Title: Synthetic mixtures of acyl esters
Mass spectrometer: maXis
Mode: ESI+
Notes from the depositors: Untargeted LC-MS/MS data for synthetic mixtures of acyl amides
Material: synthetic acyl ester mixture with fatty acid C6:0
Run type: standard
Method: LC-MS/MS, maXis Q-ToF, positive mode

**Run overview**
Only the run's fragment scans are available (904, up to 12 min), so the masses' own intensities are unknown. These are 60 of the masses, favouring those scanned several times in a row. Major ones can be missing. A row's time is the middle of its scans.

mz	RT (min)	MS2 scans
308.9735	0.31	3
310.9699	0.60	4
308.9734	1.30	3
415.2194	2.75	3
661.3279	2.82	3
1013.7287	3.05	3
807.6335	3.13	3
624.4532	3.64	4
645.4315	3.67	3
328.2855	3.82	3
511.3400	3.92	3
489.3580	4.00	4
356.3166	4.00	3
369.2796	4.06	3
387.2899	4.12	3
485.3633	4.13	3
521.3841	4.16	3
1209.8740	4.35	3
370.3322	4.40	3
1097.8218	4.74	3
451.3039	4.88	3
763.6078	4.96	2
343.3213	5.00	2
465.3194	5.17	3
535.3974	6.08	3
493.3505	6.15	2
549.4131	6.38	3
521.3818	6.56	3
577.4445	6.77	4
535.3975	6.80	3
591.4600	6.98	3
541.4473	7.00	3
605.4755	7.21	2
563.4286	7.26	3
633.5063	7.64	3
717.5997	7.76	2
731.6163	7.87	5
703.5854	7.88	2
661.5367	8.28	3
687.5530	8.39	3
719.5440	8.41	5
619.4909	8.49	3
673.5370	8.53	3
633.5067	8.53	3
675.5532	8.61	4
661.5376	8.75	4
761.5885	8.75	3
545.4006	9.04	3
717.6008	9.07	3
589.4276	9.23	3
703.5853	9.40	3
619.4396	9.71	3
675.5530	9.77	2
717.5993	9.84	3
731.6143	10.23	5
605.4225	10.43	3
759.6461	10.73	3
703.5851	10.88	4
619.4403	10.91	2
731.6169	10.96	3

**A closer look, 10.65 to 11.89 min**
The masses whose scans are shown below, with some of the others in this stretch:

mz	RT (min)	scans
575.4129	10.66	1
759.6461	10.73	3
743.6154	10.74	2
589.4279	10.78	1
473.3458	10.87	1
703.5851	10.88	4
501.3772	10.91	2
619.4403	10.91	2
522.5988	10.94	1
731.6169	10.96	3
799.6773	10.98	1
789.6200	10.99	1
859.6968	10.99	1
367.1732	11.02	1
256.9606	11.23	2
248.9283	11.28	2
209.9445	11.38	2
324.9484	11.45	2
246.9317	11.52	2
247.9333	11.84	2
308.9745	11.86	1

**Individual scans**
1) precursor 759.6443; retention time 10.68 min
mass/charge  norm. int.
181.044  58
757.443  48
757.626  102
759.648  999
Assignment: Best ion formula, uncertain: C46H88NaO6+. A better scan would help confirm this.

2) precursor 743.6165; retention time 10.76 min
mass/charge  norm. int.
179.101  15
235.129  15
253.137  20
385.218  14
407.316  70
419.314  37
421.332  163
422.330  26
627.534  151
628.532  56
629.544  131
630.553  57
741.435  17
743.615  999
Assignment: Best ion formula, uncertain: C45H84NaO6+.

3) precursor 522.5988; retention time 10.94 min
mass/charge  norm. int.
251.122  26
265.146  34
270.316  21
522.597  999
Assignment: Best ion formula, uncertain: C36H76N+.

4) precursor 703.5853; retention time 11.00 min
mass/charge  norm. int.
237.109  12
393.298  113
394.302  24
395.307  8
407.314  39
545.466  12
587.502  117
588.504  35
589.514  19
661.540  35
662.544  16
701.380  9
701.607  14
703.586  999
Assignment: Best ion formula, uncertain: C42H80NaO6+.
Peaks: 237.109 C11H18NaO4+; 587.502 C36H68NaO4+; 589.514 C36H70NaO4+; 661.540 C39H74NaO6+ (C3H6 lost); 703.586 precursor

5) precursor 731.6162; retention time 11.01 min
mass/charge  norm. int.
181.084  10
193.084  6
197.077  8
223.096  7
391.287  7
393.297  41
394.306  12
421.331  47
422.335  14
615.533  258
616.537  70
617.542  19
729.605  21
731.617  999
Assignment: Best ion formula, uncertain: C44H84NaO6+.
Peaks: 421.331 C26H45O4+; 615.533 C38H72NaO4+; 731.617 precursor

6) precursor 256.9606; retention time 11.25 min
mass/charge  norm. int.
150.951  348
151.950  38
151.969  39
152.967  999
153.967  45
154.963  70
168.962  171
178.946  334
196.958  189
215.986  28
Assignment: Reads as inorganic or metal-containing ion.

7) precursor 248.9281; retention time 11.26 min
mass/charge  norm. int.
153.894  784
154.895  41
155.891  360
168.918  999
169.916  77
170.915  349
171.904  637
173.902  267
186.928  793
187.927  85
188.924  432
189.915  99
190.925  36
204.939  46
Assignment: Reads as inorganic or metal-containing ion.

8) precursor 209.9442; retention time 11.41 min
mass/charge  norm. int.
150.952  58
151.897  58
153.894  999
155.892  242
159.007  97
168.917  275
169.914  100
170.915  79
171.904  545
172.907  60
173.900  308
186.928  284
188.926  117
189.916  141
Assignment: Reads as inorganic or metal-containing ion.

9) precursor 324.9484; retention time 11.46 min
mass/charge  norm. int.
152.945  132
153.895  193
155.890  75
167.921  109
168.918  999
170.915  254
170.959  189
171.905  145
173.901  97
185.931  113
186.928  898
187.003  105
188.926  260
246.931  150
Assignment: Reads as inorganic or metal-containing ion.

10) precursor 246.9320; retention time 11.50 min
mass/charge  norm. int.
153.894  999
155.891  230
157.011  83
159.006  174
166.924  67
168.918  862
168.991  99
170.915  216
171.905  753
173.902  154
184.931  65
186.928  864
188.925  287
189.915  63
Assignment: Reads as inorganic or metal-containing ion.

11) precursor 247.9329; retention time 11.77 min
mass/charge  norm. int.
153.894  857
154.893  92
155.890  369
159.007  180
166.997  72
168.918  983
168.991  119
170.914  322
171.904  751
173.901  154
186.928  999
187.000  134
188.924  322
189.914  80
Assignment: Reads as inorganic or metal-containing ion.

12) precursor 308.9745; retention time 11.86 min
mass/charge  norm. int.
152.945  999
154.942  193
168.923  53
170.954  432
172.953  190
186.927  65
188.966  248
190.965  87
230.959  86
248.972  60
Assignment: Reads as inorganic or metal-containing ion.

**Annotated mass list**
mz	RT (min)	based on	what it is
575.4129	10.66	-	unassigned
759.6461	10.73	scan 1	tentatively C46H88NaO6+
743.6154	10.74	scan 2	tentatively C45H84NaO6+
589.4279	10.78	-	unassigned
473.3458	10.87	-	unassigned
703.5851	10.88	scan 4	tentatively C42H80NaO6+
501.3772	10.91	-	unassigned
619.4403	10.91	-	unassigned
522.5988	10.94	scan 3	tentatively C36H76N+
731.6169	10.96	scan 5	tentatively C44H84NaO6+
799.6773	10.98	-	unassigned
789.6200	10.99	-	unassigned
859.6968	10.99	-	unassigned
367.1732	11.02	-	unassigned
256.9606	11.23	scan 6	probably an inorganic or metal-containing ion
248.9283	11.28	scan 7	probably an inorganic or metal-containing ion
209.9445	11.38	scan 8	probably an inorganic or metal-containing ion
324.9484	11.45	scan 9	probably an inorganic or metal-containing ion
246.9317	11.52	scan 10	probably an inorganic or metal-containing ion
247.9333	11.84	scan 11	probably an inorganic or metal-containing ion
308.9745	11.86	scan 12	probably an inorganic or metal-containing ion